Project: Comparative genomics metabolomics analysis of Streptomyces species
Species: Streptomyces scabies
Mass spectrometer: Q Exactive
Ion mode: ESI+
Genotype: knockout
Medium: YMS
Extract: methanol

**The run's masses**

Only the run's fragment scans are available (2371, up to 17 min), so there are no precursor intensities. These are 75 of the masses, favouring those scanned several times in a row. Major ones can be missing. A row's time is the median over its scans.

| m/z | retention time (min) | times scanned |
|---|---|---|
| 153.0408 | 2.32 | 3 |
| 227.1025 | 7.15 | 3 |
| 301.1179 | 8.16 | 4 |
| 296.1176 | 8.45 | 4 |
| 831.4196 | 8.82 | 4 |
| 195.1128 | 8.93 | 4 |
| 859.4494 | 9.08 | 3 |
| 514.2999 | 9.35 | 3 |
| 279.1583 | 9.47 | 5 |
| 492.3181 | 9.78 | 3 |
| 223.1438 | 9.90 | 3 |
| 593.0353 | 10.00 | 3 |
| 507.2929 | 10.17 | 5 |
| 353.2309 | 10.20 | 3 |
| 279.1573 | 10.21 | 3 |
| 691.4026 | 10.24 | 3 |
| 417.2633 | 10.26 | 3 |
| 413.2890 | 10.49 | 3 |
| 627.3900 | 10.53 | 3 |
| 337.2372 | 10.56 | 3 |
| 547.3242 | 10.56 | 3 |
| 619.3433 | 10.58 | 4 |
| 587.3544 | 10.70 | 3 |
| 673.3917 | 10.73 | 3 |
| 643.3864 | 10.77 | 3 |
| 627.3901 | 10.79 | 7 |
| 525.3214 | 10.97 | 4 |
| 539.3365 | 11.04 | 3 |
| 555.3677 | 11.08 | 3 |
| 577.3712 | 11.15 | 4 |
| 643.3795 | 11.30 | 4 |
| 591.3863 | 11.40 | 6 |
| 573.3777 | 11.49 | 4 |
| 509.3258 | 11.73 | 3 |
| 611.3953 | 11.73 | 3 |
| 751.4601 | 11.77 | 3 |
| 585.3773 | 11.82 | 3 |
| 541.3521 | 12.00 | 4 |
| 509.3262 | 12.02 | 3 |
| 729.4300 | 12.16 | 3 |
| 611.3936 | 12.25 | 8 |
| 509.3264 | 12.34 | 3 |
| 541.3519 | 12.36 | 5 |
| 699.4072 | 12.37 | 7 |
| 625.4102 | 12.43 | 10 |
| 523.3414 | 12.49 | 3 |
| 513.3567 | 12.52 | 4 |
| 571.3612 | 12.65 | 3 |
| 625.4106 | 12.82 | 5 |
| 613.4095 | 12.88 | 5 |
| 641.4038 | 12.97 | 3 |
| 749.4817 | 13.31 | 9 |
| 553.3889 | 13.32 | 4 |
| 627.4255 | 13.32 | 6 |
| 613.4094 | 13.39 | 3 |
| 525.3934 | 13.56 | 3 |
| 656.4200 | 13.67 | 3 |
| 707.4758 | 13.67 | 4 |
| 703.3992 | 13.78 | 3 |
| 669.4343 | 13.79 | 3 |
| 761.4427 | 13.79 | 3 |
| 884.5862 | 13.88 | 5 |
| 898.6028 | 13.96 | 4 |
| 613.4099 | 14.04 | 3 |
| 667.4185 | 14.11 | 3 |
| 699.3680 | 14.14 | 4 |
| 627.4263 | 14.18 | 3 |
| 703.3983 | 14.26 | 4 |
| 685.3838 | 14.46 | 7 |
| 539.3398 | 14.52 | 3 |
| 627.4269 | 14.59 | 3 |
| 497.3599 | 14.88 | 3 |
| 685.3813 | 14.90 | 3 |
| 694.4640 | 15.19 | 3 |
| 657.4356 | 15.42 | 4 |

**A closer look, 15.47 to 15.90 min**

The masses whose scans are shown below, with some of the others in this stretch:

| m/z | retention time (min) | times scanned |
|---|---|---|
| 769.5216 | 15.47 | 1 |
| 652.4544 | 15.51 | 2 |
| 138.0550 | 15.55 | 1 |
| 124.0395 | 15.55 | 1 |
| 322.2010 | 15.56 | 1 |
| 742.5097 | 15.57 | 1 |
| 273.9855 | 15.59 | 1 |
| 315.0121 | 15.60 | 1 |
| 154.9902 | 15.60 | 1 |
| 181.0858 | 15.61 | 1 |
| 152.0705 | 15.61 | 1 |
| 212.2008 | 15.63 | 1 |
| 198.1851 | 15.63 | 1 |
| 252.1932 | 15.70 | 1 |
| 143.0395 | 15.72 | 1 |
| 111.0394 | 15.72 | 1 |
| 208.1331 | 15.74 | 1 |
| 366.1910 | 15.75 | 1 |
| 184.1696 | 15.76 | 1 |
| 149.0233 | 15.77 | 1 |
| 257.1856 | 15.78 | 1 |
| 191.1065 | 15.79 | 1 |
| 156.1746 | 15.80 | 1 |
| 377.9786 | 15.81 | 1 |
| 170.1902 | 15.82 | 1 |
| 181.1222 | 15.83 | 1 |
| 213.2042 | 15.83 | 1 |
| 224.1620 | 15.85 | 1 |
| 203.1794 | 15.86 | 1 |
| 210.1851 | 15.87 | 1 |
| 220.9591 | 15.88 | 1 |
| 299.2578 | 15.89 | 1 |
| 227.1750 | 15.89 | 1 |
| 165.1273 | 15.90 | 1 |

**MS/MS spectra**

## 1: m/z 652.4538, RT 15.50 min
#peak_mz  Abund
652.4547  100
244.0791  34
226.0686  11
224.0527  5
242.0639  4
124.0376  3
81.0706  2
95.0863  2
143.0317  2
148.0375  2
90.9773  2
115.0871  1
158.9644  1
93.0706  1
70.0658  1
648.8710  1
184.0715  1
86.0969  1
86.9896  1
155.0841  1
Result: Likely formula C38H63NO6 ([M+Na]+, ion C38H63NNaO6+).
Annotated peaks:
  m/z 652.4547 C38H63NNaO6+ precursor
  m/z 244.0791 C8H15NNaO6+
  m/z 242.0639 C8H13NNaO6+
  m/z 226.0686 C8H13NNaO5+
  m/z 224.0527 C8H11NNaO5+
  m/z 148.0375 C6H7NNaO2+
  m/z 143.0317 C4H8NaO4+
  m/z 124.0376 C4H7NNaO2+
  m/z 95.0863 C7H11+
  m/z 81.0706 C6H9+

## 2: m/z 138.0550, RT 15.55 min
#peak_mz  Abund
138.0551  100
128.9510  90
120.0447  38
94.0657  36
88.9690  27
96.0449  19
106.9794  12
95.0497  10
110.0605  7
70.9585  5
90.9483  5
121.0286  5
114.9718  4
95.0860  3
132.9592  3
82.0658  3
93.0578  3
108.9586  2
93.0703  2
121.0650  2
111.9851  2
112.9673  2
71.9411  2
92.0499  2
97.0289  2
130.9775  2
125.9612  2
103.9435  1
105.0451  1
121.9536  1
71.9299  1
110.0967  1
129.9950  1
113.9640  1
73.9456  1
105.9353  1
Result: Composition C7H8NO2+; not identified further.

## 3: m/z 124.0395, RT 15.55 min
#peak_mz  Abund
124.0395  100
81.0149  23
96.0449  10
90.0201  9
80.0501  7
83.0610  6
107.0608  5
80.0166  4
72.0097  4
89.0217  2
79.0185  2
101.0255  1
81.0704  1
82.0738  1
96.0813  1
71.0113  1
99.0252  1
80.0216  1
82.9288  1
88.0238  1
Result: Likely formula C6H5NO2 ([M+H]+, ion C6H6NO2+).

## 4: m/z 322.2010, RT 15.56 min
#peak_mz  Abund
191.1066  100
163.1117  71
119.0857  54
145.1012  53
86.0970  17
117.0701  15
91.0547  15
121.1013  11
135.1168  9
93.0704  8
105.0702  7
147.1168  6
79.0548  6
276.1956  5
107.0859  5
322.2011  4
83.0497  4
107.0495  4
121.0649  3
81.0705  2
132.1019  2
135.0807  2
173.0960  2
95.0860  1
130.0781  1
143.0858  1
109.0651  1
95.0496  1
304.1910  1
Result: Likely CFA-L-isoleucine, CCC1C=C(C(=O)NC(C(=O)O)C(C)CC)C2CCC(=O)C2C1 or a close isomer (C18H27NO4, [M+H]+).
Annotated peaks:
  m/z 322.2011 C18H28NO4+ precursor
  m/z 276.1956 C17H26NO2+ (loss of CH2O2)
  m/z 191.1066 C12H15O2+ (loss of C6H13NO2)
  m/z 163.1117 C11H15O+ (loss of C7H13NO3)
  m/z 147.1168 C11H15+ (loss of C7H13NO4)
  m/z 145.1012 C11H13+ (loss of C7H15NO4)
  m/z 135.1168 C10H15+ (loss of C8H13NO4)
  m/z 121.1013 C9H13+
  m/z 119.0857 C9H11+
  m/z 117.0701 C9H9+
  m/z 107.0859 C8H11+
  m/z 105.0702 C8H9+
  m/z 93.0704 C7H9+
  m/z 91.0547 C7H7+
  m/z 86.0970 C5H12N+
  m/z 79.0548 C6H7+
Ranked candidates for C18H27NO4 [M+H]+:
  44% CFA-L-isoleucine, CCC1C=C(C(=O)NC(C(=O)O)C(C)CC)C2CCC(=O)C2C1
  56% other

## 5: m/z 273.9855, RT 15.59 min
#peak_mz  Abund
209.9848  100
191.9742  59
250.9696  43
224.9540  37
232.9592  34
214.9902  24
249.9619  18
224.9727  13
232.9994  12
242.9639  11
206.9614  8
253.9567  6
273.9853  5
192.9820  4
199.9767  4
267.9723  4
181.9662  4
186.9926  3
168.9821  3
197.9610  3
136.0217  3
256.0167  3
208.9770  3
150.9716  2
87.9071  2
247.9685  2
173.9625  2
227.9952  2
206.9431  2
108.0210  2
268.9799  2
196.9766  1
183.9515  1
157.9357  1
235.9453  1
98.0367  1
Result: Likely inorganic or metal-containing ion.

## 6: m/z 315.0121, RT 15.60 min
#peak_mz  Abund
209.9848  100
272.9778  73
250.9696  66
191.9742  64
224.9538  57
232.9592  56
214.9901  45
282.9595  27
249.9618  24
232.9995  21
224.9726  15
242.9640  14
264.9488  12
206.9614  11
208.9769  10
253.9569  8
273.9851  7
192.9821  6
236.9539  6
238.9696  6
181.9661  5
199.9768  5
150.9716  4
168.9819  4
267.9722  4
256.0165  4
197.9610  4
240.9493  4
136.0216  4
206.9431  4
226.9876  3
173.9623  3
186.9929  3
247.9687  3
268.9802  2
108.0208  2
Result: Likely inorganic or metal-containing ion.

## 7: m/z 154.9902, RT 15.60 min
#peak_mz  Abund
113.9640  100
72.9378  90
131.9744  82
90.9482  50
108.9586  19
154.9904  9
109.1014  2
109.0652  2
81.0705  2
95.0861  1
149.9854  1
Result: Likely inorganic or metal-containing ion.

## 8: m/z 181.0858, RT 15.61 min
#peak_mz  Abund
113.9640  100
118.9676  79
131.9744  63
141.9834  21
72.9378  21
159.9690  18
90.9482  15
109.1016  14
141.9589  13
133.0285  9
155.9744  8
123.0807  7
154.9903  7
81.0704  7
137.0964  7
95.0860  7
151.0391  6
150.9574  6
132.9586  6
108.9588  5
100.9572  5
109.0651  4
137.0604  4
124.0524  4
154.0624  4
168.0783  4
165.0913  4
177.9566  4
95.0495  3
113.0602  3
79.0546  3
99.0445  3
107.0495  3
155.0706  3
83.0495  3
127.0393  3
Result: Tentative composition C10H13O3+. Much of the strong signal is not assigned to this ion.

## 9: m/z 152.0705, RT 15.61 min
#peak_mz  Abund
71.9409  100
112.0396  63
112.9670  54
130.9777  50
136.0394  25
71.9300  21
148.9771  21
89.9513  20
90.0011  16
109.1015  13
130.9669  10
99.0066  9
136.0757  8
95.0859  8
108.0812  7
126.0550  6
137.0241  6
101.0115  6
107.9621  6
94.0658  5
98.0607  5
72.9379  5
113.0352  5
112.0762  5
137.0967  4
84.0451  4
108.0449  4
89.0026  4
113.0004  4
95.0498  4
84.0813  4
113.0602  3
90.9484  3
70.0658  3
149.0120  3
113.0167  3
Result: Tentative composition C8H10NO2+. Much of the strong signal is not assigned to this ion.

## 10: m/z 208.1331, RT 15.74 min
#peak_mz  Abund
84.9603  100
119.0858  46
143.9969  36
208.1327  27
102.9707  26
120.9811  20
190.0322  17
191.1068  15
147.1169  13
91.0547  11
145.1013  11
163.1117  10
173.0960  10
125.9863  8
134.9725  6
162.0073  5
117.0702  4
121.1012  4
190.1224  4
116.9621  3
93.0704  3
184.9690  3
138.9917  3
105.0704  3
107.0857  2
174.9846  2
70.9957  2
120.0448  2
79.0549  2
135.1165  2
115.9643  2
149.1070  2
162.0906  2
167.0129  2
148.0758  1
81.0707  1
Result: Composition C12H18NO2+; not identified further. Much of the strong signal is not assigned to this ion.

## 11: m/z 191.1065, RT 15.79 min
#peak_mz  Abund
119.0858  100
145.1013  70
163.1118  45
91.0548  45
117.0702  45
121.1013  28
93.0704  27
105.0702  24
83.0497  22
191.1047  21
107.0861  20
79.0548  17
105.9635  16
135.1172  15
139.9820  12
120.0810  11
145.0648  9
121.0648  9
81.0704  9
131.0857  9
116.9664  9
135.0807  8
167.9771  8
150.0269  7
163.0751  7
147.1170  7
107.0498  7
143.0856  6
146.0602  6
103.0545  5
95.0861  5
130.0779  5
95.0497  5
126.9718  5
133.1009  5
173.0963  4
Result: Formula only (level 4): ion C12H15O2+; adduct uncertain.
Annotated peaks:
  m/z 173.0963 C12H13O+ (loss of H2O)
  m/z 163.1118 C11H15O+ (loss of CO)
  m/z 163.0751 C10H11O2+ (loss of C2H4)
  m/z 147.1170 C11H15+ (loss of CO2)
  m/z 145.1013 C11H13+ (loss of CH2O2)
  m/z 145.0648 C10H9O+ (loss of C2H6O)
  m/z 143.0856 C11H11+ (loss of CH4O2)
  m/z 135.1172 C10H15+ (loss of C2O2)
  m/z 135.0807 C9H11O+ (loss of C3H4O)
  m/z 133.1009 C10H13+ (loss of C2H2O2)
  m/z 131.0857 C10H11+ (loss of C2H4O2)
  m/z 121.1013 C9H13+ (loss of C3H2O2)
  m/z 121.0648 C8H9O+ (loss of C4H6O)
  m/z 119.0858 C9H11+ (loss of C3H4O2)
  m/z 117.0702 C9H9+ (loss of C3H6O2)
  m/z 107.0861 C8H11+ (loss of C4H4O2)
  m/z 107.0498 C7H7O+ (loss of C5H8O)
  m/z 105.0702 C8H9+ (loss of C4H6O2)
  m/z 103.0545 C8H7+ (loss of C4H8O2)
  m/z 95.0861 C7H11+ (loss of C5H4O2)
  m/z 95.0497 C6H7O+ (loss of C6H8O)
  m/z 93.0704 C7H9+ (loss of C5H6O2)
  m/z 91.0548 C7H7+ (loss of C5H8O2)
  m/z 83.0497 C5H7O+ (loss of C7H8O)
  m/z 81.0704 C6H9+ (loss of C6H6O2)
  m/z 79.0548 C6H7+ (loss of C6H8O2)

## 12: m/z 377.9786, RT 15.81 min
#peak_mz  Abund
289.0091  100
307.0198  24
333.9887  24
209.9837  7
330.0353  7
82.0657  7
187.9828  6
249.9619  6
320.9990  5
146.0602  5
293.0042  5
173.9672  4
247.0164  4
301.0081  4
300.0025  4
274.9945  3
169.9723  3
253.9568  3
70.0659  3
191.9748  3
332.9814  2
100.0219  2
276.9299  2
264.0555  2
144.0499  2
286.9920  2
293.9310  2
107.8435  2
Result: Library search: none. No formula scored well. Neutral losses: CO2 to 333.9887. By mass alone: 82.0657 C5H8N+.

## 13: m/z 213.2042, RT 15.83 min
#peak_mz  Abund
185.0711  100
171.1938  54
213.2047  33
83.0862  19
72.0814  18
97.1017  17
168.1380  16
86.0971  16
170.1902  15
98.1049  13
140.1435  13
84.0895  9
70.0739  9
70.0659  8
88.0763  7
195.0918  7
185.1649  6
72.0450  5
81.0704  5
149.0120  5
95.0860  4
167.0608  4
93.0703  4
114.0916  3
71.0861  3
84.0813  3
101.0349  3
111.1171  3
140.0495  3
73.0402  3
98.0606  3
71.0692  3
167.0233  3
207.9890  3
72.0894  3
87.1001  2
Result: Composition C13H26NO+; not identified further. The selected precursor is its M+1 isotope peak.

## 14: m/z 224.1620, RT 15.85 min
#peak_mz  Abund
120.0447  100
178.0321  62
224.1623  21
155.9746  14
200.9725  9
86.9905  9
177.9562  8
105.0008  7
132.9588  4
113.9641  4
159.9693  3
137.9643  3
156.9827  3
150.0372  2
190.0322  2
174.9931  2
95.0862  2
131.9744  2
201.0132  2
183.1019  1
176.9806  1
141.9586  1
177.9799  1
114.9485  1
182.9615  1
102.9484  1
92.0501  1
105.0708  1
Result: Composition C11H23NNaO2+; not identified further. Another ion of the same compound would help confirm this.

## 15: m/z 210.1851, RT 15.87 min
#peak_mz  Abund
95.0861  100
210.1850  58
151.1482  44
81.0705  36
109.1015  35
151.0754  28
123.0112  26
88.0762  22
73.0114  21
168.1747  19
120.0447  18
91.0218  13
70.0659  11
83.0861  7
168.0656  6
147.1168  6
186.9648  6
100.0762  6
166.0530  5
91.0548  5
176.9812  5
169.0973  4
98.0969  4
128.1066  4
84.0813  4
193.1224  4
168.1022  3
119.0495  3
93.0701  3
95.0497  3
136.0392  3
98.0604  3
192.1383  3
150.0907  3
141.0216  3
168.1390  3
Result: Likely formula C13H23NO ([M+H]+, ion C13H24NO+).
Annotated peaks:
  m/z 210.1850 C13H24NO+ precursor
  m/z 168.1747 C11H22N+ (loss of C2H2O)
  m/z 151.1482 C11H19+ (loss of C2H5NO)
  m/z 147.1168 C11H15+
  m/z 109.1015 C8H13+ (loss of C5H11NO)
  m/z 100.0762 C5H10NO+ (loss of C8H14)
  m/z 98.0969 C6H12N+ (loss of C7H12O)
  m/z 95.0861 C7H11+ (loss of C6H13NO)
  m/z 91.0548 C7H7+
  m/z 88.0762 C4H10NO+ (loss of C9H14)
  m/z 83.0861 C6H11+ (loss of C7H13NO)
  m/z 81.0705 C6H9+ (loss of C7H15NO)
  m/z 70.0659 C4H8N+ (loss of C9H16O)

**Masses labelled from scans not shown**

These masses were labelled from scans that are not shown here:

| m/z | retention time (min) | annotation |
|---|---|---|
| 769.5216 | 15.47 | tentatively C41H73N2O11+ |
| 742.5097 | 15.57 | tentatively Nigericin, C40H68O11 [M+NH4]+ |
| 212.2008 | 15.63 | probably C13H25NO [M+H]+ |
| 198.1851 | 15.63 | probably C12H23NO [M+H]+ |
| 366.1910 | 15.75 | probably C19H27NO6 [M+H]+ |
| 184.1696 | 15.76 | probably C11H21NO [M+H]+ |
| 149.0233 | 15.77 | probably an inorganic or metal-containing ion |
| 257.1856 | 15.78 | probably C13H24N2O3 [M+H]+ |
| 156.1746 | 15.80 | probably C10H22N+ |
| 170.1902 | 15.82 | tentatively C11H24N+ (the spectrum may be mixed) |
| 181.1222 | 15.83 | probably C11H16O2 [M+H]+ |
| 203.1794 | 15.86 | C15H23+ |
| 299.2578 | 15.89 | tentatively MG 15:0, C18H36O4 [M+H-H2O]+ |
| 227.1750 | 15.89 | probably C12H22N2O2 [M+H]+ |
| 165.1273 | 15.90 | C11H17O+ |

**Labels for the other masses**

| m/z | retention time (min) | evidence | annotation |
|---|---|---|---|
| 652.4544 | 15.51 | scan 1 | probably C38H63NO6 [M+Na]+ |
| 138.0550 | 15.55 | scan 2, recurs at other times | probably C7H8NO2+ (perhaps background, or a peak's tail) |
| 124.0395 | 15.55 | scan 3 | probably C6H5NO2 [M+H]+ |
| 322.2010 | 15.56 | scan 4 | likely CFA-L-isoleucine or an isomer, C18H27NO4 [M+H]+ |
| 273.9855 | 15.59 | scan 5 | probably an inorganic or metal-containing ion |
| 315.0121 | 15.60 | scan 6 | probably an inorganic or metal-containing ion |
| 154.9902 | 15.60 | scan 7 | probably an inorganic or metal-containing ion |
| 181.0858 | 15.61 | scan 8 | tentatively C10H13O3+ (the spectrum may be mixed) |
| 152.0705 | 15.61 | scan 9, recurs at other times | tentatively C8H10NO2+ (the spectrum may be mixed) (perhaps background, or a peak's tail) |
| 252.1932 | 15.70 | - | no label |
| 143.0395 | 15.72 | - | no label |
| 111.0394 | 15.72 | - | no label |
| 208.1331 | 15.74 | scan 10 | probably C12H18NO2+ (the spectrum may be mixed) |
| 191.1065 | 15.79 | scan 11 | C12H15O2+ |
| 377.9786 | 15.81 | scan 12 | no label |
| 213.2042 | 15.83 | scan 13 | perhaps an isotope peak of C13H26NO+ |
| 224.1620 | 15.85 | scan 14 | probably C11H23NNaO2+ |
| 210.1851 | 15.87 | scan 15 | probably C13H23NO [M+H]+ |
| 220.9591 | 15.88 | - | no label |